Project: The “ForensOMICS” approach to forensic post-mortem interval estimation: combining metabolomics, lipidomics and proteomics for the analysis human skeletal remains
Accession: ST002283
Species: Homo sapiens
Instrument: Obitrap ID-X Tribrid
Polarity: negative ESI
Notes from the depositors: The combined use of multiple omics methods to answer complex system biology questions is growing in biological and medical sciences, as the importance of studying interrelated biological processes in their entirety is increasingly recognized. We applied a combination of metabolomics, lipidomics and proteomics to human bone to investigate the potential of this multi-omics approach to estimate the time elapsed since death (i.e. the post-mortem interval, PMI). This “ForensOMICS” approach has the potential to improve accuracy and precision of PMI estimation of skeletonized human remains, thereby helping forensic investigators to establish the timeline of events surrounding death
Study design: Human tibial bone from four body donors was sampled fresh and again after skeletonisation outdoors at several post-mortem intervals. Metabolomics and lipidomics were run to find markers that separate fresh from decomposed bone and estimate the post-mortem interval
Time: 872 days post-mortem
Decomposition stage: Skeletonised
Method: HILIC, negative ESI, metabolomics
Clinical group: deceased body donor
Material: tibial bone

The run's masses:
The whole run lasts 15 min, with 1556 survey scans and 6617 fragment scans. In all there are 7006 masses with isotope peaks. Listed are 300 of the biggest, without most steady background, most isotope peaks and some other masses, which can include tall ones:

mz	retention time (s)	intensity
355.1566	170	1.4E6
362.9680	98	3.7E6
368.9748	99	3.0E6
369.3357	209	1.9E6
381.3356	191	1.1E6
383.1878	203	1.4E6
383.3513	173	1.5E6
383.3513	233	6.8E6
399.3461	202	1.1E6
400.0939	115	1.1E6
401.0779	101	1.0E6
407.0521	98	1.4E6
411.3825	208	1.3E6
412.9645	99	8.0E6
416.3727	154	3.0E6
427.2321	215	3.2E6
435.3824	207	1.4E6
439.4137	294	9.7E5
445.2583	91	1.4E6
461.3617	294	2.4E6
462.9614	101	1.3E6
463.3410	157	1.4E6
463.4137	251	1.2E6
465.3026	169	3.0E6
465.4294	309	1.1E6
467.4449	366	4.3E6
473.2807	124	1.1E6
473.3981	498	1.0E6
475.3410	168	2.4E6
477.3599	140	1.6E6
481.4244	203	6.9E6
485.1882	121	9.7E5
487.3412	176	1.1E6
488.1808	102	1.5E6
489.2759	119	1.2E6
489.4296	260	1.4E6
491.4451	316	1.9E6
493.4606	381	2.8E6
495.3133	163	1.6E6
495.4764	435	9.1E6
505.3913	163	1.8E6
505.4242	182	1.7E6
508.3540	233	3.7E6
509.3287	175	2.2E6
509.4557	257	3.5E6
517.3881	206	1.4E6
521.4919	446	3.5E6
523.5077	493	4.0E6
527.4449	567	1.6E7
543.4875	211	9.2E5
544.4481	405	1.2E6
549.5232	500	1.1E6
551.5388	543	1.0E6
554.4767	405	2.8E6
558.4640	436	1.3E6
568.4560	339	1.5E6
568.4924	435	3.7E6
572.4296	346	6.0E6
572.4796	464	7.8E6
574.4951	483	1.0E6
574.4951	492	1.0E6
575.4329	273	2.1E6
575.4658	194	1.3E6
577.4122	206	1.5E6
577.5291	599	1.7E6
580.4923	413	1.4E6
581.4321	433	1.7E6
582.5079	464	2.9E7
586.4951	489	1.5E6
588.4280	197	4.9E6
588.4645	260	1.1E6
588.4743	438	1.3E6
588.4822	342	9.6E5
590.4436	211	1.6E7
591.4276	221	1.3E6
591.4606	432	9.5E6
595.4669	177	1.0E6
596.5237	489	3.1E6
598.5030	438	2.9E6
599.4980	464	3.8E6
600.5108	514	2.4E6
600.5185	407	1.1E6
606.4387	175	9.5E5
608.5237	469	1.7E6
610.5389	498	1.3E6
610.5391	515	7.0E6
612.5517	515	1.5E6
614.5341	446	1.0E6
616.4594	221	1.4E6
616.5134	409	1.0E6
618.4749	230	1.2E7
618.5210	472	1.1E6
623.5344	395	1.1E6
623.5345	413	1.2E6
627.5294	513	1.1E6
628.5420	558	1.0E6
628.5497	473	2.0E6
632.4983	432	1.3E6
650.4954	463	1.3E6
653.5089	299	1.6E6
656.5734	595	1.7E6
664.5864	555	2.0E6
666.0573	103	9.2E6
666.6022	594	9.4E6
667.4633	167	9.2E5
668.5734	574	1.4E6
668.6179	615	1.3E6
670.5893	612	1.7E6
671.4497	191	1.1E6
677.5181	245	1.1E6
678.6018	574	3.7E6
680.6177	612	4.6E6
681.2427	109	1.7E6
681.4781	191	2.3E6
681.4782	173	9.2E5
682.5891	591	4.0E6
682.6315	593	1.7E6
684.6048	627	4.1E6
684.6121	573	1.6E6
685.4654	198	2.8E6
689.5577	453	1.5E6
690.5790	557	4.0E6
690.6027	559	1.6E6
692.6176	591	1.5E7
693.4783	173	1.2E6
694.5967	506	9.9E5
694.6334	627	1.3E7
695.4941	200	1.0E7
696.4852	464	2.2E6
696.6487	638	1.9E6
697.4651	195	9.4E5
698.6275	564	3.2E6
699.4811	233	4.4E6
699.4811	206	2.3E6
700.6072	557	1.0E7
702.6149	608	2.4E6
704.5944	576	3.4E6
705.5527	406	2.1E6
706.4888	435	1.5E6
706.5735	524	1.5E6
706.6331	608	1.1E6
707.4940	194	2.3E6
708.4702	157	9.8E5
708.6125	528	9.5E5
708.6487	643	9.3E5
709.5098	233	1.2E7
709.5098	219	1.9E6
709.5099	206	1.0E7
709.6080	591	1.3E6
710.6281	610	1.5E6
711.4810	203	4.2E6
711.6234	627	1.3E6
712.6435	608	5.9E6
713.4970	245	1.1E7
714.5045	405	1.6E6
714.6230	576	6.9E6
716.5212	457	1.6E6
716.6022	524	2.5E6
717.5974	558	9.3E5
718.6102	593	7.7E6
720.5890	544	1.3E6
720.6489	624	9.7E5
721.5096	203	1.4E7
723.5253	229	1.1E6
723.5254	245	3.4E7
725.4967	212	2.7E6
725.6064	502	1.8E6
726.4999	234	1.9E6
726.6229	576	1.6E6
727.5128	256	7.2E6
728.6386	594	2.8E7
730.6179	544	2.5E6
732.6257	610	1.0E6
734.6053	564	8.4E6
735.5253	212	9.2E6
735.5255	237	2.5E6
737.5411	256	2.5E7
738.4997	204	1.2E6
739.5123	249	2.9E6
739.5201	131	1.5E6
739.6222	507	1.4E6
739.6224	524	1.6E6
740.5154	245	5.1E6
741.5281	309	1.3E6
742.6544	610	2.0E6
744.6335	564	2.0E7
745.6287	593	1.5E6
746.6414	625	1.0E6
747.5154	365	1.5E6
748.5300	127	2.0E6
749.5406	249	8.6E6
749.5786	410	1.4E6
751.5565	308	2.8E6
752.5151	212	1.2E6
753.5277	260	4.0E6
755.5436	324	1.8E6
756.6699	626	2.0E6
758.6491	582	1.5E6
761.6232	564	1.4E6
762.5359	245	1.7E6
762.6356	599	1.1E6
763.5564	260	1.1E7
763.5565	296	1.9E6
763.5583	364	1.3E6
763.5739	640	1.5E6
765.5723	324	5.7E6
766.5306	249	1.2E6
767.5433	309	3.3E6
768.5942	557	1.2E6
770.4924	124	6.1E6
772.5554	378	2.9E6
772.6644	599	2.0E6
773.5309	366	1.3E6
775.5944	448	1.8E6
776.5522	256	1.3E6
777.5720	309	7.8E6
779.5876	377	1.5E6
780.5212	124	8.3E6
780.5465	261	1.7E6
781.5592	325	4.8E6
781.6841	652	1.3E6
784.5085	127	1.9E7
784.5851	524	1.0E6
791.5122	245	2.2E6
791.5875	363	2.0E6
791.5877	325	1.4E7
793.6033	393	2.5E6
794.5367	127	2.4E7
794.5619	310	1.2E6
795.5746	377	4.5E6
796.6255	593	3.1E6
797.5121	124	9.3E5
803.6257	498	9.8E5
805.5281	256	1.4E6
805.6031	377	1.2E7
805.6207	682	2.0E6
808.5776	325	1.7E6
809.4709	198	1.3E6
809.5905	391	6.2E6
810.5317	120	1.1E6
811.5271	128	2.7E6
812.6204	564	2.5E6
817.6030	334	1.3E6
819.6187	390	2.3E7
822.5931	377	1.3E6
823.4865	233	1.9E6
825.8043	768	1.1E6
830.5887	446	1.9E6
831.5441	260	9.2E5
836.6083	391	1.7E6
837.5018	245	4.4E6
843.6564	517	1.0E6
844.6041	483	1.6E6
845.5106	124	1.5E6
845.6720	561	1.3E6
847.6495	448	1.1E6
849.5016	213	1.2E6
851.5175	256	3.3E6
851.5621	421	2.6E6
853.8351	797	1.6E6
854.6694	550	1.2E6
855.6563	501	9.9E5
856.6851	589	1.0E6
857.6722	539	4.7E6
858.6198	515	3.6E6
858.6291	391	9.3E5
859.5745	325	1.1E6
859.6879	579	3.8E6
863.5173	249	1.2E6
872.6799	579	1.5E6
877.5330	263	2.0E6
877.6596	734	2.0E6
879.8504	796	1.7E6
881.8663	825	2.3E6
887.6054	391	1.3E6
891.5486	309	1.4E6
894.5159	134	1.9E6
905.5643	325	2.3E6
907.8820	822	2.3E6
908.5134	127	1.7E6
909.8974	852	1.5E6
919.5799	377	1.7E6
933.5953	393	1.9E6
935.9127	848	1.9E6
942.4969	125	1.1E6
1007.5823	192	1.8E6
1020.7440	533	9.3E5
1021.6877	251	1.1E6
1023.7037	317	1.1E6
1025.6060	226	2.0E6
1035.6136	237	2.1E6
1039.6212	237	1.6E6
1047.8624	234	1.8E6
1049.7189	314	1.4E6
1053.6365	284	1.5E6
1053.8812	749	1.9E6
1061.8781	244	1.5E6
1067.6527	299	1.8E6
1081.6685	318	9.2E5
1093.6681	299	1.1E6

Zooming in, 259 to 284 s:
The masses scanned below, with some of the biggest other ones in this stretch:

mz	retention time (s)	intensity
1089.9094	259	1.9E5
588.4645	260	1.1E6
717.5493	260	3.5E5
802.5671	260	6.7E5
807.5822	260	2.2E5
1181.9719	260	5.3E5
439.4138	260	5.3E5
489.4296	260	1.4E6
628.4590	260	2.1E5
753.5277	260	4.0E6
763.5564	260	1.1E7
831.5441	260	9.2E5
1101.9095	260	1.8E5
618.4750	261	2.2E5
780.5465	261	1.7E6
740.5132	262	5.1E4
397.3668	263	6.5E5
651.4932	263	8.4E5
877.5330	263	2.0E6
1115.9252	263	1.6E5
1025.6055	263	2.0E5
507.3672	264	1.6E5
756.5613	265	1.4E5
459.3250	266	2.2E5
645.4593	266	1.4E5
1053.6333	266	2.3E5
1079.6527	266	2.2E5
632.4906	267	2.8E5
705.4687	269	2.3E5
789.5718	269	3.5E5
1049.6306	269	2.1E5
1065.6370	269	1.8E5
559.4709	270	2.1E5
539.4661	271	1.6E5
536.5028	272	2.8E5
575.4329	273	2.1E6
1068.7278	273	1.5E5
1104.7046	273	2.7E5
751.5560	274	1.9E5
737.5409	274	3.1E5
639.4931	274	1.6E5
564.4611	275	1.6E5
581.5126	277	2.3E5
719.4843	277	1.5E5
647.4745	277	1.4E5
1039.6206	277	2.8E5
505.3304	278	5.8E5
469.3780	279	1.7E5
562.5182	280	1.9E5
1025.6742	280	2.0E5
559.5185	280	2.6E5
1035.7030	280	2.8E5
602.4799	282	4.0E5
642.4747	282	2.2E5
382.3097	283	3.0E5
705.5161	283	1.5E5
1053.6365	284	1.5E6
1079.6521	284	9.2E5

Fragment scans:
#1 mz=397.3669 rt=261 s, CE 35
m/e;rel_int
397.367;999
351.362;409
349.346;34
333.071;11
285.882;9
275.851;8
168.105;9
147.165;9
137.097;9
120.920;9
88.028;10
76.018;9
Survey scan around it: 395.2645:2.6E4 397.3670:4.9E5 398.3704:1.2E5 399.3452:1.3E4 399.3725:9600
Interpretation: Best ion formula, uncertain: C25H49O3-. Confidence 0.90.
Peaks: 397.367 precursor; 351.362 C24H47O- loss of CH2O2; 349.346 C24H45O- loss of CH4O2

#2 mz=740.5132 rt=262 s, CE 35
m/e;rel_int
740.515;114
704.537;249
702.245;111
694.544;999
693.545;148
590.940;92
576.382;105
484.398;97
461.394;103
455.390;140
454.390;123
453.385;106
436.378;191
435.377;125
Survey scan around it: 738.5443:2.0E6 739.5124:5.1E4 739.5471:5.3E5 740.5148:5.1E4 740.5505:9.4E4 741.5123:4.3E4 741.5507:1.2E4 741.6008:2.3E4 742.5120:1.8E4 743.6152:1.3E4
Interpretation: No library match. Formula: undetermined. The spectrum may be mixed.

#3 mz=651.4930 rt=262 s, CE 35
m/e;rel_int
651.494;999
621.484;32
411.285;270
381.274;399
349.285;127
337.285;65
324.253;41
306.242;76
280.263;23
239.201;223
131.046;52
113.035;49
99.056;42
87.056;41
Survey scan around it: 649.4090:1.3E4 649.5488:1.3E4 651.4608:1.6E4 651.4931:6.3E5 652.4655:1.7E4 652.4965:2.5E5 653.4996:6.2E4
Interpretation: Composition C37H67N2O7-; not identified further. Confidence 0.99.
Peaks: 651.494 precursor; 411.285 C22H39N2O5-; 381.274 C21H37N2O4-; 349.285 C21H37N2O2-; 337.285 C20H37N2O2-; 324.253 C19H34NO3-; 306.242 C19H32NO2-; 280.263 C18H34NO-; 239.201 C15H27O2-; 131.046 C4H7N2O3-; 113.035 C4H5N2O2-; 99.056 C4H7N2O-; 87.056 C3H7N2O-

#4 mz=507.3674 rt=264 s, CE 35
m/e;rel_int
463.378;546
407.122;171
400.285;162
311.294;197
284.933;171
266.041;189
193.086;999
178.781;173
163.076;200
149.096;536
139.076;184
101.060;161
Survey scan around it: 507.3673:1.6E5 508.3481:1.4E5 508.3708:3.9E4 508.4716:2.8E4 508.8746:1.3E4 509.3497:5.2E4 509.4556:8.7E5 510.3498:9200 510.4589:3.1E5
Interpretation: C30H51O6-; most likely C30H52O6 as [M-H]-. No structure assigned. Confidence 0.77.
Peaks: 463.378 C29H51O4- loss of CO2; 311.294 C20H39O2-; 193.086 C11H13O3-; 163.076 C10H11O2-; 149.096 C10H13O-; 139.076 C8H11O2-; 101.060 C5H9O2-

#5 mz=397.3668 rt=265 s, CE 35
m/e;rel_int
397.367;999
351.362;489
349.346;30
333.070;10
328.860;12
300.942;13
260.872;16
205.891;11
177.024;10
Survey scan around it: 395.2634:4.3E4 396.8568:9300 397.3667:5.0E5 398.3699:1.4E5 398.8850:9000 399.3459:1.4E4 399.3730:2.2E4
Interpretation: Best ion formula, uncertain: C25H49O3-. This scan alone may not settle the call. Confidence 0.87.
Peaks: 397.367 precursor; 351.362 C24H47O- loss of CH2O2; 349.346 C24H45O- loss of CH4O2

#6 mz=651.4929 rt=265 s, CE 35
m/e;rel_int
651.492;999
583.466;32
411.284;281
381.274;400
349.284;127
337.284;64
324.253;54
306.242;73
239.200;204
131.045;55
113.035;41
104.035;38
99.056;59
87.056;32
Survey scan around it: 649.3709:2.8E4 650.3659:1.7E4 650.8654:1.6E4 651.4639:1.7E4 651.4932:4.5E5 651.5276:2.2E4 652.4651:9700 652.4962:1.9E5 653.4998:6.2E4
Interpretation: Composition C37H67N2O7-; not identified further. Confidence 0.99. Class: Carboxylic acids and derivatives.
Peaks: 651.492 precursor; 583.466 C33H63N2O6- loss of C4H4O; 411.284 C22H39N2O5-; 381.274 C21H37N2O4-; 349.284 C21H37N2O2-; 337.284 C20H37N2O2-; 324.253 C19H34NO3-; 306.242 C19H32NO2-; 239.200 C15H27O2-; 131.045 C4H7N2O3-; 113.035 C4H5N2O2-; 104.035 C3H6NO3-; 99.056 C4H7N2O-; 87.056 C3H7N2O-

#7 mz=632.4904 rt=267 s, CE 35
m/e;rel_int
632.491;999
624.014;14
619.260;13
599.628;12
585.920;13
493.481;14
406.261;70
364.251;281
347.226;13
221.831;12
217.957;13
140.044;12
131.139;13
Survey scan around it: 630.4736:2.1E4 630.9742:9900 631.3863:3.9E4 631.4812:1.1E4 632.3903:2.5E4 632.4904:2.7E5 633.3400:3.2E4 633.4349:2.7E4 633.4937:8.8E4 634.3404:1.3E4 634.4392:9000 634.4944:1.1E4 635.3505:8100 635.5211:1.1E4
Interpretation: C35H70NO6S-; most likely C35H71NO6S as [M-H]-. No structure assigned. Confidence 0.81.
Ranked candidates for C35H71NO6S [M-H]-: CC(C)CCCCCCCCCCCCC(O)C(CS(=O)(=O)O)NC(=O)CC(O)CCCCCCCCCCCC(C)C (in silico): 0.19; not listed: 0.81
Peaks: 632.491 precursor; 406.261 C20H40NO5S-; 364.251 C18H38NO4S-

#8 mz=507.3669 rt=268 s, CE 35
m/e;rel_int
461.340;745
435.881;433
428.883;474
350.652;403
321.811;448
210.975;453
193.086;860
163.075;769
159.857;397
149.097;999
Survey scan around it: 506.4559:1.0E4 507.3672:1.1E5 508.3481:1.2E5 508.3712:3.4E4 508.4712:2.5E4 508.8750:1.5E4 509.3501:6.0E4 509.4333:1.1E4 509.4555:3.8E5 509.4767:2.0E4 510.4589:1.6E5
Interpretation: Best ion formula, uncertain: C30H51O6-. Much of the strong signal is not assigned to this ion.

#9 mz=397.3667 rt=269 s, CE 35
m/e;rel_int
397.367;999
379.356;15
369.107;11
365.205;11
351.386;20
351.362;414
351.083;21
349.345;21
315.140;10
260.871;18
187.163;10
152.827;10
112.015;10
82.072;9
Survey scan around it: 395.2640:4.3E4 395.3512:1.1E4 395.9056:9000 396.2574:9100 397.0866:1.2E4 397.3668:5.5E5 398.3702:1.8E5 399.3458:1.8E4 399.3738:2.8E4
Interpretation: Best ion formula, uncertain: C25H49O3-. Confidence 0.88.
Peaks: 397.367 precursor; 351.362 C24H47O- loss of CH2O2; 349.345 C24H45O- loss of CH4O2

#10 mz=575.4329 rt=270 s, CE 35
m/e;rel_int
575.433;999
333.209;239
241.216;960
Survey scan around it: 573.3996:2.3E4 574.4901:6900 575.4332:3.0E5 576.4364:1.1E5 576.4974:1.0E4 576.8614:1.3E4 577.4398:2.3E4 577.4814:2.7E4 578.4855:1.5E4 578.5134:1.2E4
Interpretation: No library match. Formula candidates: C32H63O6S- 0.70. Under C32H63O6S-: fragments: 333.209 C17H33O4S-, 241.216 C15H29O2-.

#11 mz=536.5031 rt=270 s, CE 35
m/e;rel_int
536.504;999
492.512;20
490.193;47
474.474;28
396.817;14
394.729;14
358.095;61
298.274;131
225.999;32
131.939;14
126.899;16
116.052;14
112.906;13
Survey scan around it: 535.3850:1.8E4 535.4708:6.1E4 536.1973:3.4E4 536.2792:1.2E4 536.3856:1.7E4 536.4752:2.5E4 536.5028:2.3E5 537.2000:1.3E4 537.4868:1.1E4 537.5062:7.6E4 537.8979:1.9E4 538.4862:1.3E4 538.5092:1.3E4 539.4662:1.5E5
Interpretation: C34H66NO3-; most likely C34H67NO3 as [M-H]-. No structure assigned.

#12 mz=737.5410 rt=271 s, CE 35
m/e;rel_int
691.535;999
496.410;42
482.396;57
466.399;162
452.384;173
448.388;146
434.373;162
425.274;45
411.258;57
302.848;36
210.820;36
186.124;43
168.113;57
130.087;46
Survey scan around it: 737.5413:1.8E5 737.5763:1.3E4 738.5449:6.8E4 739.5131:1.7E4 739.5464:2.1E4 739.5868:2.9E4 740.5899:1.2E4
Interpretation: Composition C40H73N4O8-; not identified further. Confidence 0.95.
Peaks: 691.535 C39H71N4O6- loss of CH2O2; 496.410 C28H54N3O4-; 466.399 C27H52N3O3-; 452.384 C26H50N3O3-; 448.388 C27H50N3O2-; 434.373 C26H48N3O2-; 425.274 C21H37N4O5-; 411.258 C20H35N4O5-; 186.124 C8H16N3O2-; 168.113 C8H14N3O-; 130.087 C6H12NO2-

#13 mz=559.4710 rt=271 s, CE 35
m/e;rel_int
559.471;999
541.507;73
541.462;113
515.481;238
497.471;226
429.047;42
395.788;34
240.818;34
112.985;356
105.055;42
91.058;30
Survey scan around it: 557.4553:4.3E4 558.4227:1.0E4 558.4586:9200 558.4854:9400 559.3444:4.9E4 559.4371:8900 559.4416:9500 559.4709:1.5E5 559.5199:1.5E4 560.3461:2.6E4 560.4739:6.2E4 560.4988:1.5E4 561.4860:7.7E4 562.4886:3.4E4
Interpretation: C36H63O4-; most likely C36H64O4 as [M-H]-. No structure assigned.

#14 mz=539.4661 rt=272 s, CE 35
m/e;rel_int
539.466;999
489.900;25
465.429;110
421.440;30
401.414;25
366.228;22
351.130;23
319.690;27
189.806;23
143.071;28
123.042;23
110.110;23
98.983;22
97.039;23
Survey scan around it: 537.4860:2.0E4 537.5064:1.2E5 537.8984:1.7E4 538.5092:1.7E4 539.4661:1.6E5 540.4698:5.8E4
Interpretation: Best ion formula, uncertain: C33H63O5-.

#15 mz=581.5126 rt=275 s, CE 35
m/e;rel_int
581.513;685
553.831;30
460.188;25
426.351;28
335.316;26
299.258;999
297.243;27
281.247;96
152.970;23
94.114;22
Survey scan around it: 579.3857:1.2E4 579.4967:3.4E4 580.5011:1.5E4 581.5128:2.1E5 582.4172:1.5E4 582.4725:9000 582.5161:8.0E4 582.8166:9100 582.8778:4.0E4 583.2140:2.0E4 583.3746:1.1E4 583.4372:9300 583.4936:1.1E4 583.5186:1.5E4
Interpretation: C36H69O5-; most likely C36H70O5 as [M-H]-. No structure assigned. Confidence 0.96.
Ranked candidates for C36H70O5 [M-H]-: 12-(12-hydroxyoctadecanoyloxy)octadecanoic acid, CCCCCCC(O)CCCCCCCCCCC(=O)OC(CCCCCC)CCCCCCCCCCC(=O)O: 0.07; 12-(7-hydroxyoctadecanoyloxy)octadecanoic acid, CCCCCCCCCCCC(O)CCCCCC(=O)OC(CCCCCC)CCCCCCCCCCC(=O)O: 0.04; not listed: 0.89
Peaks: 581.513 precursor; 299.258 C18H35O3-; 281.247 C18H33O2-

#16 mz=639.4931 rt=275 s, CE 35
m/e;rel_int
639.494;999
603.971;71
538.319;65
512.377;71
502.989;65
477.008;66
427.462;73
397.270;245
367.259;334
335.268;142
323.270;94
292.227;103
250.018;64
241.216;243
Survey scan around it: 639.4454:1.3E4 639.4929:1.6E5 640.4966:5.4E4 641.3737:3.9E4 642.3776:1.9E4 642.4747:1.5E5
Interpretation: Best ion formula, uncertain: C36H67N2O7-. Confidence 0.71.
Ranked candidates for C36H68N2O7 [M-H]-: CC(C)CCCCCCCCCCCC(=O)OC(CCCCCCCCCCC(C)C)CC(=O)NCC(=O)NC(CO)C(=O)O: 0.38; NAGlySer 15:0/16:0, CCCCCCCCCCCCCCC(=O)OC(CCCCCCCC)CCCCCCC(=O)NCC(=O)NC(CO)C(=O)O: 0.15; Topostin D (D640), CCCCCCCCCCCCCC(CC(=O)NCC(=O)NC(CO)C(=O)O)OC(=O)CCCCCCCCCCCC(C)C: 0.09; not listed: 0.38
Peaks: 639.494 precursor; 427.462 C27H59N2O-; 397.270 C21H37N2O5-; 367.259 C20H35N2O4-; 335.268 C20H35N2O2-; 323.270 C19H35N2O2-; 292.227 C18H30NO2-; 241.216 C15H29O2-

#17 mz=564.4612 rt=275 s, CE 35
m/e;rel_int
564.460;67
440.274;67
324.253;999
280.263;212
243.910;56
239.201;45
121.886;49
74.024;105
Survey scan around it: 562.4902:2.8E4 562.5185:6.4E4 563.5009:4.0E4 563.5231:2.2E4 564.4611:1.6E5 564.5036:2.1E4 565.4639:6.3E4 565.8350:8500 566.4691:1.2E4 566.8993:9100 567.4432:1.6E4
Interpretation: C34H62NO5-; most likely C34H63NO5 as [M-H]-. No structure assigned. Confidence 0.85.
Ranked candidates for C34H63NO5 [M-H]-: CCCCCC=CCCCCCCCC(=O)OC(CCCCCCCC)CCCCCCCC(=O)NCC(=O)O: 0.43; CC(C)CCCCCCCC=CCCC(=O)OC(CCCCCCCCCCCC(C)C)CC(=O)NCC(=O)O: 0.33; not listed: 0.24
Peaks: 564.460 precursor; 324.253 C19H34NO3-; 280.263 C18H34NO-; 239.201 C15H27O2-; 74.024 C2H4NO2-

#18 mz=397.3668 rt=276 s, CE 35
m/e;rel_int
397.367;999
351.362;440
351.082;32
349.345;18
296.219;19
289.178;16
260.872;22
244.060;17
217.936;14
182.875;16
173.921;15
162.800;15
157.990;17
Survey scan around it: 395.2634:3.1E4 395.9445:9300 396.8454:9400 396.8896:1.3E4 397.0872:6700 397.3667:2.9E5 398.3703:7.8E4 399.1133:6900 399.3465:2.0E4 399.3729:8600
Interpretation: Best ion formula, uncertain: C25H49O3-. Confidence 0.88.
Peaks: 397.367 precursor; 351.362 C24H47O- loss of CH2O2; 349.345 C24H45O- loss of CH4O2

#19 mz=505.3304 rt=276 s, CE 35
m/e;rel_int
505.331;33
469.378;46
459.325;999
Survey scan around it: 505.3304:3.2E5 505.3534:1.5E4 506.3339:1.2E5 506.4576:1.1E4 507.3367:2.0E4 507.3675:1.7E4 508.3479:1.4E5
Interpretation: Composition C33H45O4-; not identified further. Confidence 0.94.
Peaks: 505.331 precursor; 459.325 C32H43O2- loss of CH2O2

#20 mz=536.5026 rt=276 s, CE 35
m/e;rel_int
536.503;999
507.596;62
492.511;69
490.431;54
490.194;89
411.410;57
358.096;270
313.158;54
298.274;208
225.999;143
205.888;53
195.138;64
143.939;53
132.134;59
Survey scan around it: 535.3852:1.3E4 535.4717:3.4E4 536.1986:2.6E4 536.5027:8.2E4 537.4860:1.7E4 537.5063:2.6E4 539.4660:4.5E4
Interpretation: Best ion formula, uncertain: C34H66NO3-. This scan alone may not settle the call.

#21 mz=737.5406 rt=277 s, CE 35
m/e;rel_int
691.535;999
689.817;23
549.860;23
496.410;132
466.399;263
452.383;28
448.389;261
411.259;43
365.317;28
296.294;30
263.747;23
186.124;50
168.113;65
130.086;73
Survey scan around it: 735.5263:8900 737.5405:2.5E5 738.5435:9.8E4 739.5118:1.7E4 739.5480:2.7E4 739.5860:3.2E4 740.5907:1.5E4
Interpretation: Best ion formula, uncertain: C40H73N4O8-. Confidence 0.80.
Peaks: 691.535 C39H71N4O6- loss of CH2O2; 496.410 C28H54N3O4-; 466.399 C27H52N3O3-; 448.389 C27H50N3O2-; 411.259 C20H35N4O5-; 186.124 C8H16N3O2-; 168.113 C8H14N3O-; 130.086 C6H12NO2-

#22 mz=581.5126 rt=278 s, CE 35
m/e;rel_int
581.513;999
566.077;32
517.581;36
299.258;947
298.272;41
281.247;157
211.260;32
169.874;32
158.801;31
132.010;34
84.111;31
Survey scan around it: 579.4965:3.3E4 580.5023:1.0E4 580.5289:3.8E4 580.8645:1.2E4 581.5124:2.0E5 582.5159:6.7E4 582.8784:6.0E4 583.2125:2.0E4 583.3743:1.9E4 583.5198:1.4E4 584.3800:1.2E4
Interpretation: C36H69O5-; most likely C36H70O5 as [M-H]-. No structure assigned. Confidence 0.93.
Peaks: 581.513 precursor; 299.258 C18H35O3-; 281.247 C18H33O2-

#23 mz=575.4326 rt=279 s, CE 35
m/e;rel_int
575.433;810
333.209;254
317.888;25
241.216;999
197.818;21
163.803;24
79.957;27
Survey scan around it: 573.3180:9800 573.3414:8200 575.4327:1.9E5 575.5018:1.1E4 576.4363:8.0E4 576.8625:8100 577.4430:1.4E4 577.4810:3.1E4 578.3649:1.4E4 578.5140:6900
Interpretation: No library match. Formula candidates: C34H60N2O3P- 0.14.

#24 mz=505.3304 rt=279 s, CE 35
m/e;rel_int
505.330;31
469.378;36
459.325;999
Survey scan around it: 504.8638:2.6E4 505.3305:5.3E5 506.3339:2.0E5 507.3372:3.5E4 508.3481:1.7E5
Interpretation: Composition C33H45O4-; not identified further. Confidence 0.96.
Peaks: 505.330 precursor; 459.325 C32H43O2- loss of CH2O2

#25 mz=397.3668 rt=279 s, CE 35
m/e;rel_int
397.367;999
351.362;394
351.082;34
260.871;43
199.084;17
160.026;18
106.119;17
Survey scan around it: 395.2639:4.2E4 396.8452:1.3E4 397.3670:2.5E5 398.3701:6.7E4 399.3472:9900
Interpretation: Best ion formula, uncertain: C25H49O3-. Confidence 0.88.
Peaks: 397.367 precursor; 351.362 C24H47O- loss of CH2O2

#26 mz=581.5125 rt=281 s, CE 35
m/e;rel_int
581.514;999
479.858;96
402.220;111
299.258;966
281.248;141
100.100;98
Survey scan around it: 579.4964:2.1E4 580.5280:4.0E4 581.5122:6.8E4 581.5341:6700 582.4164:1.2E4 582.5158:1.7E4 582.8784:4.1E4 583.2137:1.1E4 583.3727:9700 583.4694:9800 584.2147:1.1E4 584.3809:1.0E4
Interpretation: C36H69O5-; most likely C36H70O5 as [M-H]-. No structure assigned. Confidence 0.90. Class: Fatty Acyls.
Ranked candidates for C36H70O5 [M-H]-: 12-(12-hydroxyoctadecanoyloxy)octadecanoic acid, CCCCCCC(O)CCCCCCCCCCC(=O)OC(CCCCCC)CCCCCCCCCCC(=O)O: 0.26; 12-(7-hydroxyoctadecanoyloxy)octadecanoic acid, CCCCCCCCCCCC(O)CCCCCC(=O)OC(CCCCCC)CCCCCCCCCCC(=O)O: 0.25; 4-(12-hydroxyoctadecanoyloxy)octadecanoic acid, CCCCCCCCCCCCCCC(CCC(=O)O)OC(=O)CCCCCCCCCCC(O)CCCCCC: 0.10; 2-(12-hydroxyoctadecanoyloxy)octadecanoic acid, CCCCCCCCCCCCCCCCC(OC(=O)CCCCCCCCCCC(O)CCCCCC)C(=O)O: 0.08; 2-(18-hydroxyoctadecanoyloxy)octadecanoic acid, CCCCCCCCCCCCCCCCC(OC(=O)CCCCCCCCCCCCCCCCCO)C(=O)O: 0.03; not listed: 0.28
Peaks: 581.514 precursor; 299.258 C18H35O3-

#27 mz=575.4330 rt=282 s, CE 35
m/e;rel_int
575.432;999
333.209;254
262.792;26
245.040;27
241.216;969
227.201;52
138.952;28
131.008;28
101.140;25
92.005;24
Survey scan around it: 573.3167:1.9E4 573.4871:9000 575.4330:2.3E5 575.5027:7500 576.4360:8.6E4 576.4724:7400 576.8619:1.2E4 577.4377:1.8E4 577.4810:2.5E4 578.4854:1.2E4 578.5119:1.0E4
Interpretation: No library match. Formula candidates: C32H63O6S- 0.25.

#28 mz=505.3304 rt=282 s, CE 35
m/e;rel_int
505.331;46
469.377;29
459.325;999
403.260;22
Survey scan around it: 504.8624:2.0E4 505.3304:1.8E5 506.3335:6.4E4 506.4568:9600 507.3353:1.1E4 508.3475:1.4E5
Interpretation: Composition C33H45O4-; not identified further. Confidence 0.96.
Peaks: 505.331 precursor; 459.325 C32H43O2- loss of CH2O2

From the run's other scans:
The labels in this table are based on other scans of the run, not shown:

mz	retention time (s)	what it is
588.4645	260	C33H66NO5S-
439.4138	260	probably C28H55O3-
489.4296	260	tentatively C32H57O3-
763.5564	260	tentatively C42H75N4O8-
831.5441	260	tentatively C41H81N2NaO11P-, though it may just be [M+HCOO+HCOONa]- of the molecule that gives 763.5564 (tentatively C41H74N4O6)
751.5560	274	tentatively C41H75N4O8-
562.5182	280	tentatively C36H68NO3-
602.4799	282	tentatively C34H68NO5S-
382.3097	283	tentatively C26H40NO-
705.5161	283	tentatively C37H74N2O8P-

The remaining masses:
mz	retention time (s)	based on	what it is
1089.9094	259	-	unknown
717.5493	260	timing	probably [M-H]- of the molecule that gives 763.5564 (tentatively C41H74N4O6)
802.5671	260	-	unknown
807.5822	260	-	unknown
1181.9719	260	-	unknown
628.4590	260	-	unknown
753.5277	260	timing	probably [M+Cl]- of the molecule that gives 763.5564 (tentatively C41H74N4O6)
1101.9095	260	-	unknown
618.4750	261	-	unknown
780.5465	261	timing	probably [M+NO3]- of the molecule that gives 763.5564 (tentatively C41H74N4O6)
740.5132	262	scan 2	unknown
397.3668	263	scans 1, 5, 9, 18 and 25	tentatively C25H49O3-
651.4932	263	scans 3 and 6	C37H67N2O7-
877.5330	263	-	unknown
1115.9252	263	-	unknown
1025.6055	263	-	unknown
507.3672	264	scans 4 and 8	probably C30H52O6 [M-H]-
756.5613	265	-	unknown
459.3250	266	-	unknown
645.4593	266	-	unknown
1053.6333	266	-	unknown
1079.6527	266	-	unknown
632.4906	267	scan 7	probably C35H71NO6S [M-H]-
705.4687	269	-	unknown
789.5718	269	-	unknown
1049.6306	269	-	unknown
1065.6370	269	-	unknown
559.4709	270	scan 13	probably C36H64O4 [M-H]-
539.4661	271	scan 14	tentatively C33H63O5-
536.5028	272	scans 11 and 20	probably C34H67NO3 [M-H]-
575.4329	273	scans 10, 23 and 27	unknown
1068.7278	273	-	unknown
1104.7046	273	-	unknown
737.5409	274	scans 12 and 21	C40H73N4O8-
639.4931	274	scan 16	tentatively C36H67N2O7-
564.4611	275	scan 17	probably C34H63NO5 [M-H]-
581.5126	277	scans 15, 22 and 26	probably C36H70O5 [M-H]-
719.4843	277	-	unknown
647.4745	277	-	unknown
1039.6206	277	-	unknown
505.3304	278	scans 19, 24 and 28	C33H45O4-
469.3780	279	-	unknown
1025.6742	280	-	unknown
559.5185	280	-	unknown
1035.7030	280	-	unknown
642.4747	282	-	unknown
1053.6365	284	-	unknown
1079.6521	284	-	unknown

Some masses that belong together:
- At 260 s, 4 masses probably come from one molecule, C41H74N4O6: 763.5564 [M+HCOO]-, 717.5493 [M-H]-, 753.5277 [M+Cl]- and 780.5465 [M+NO3]-.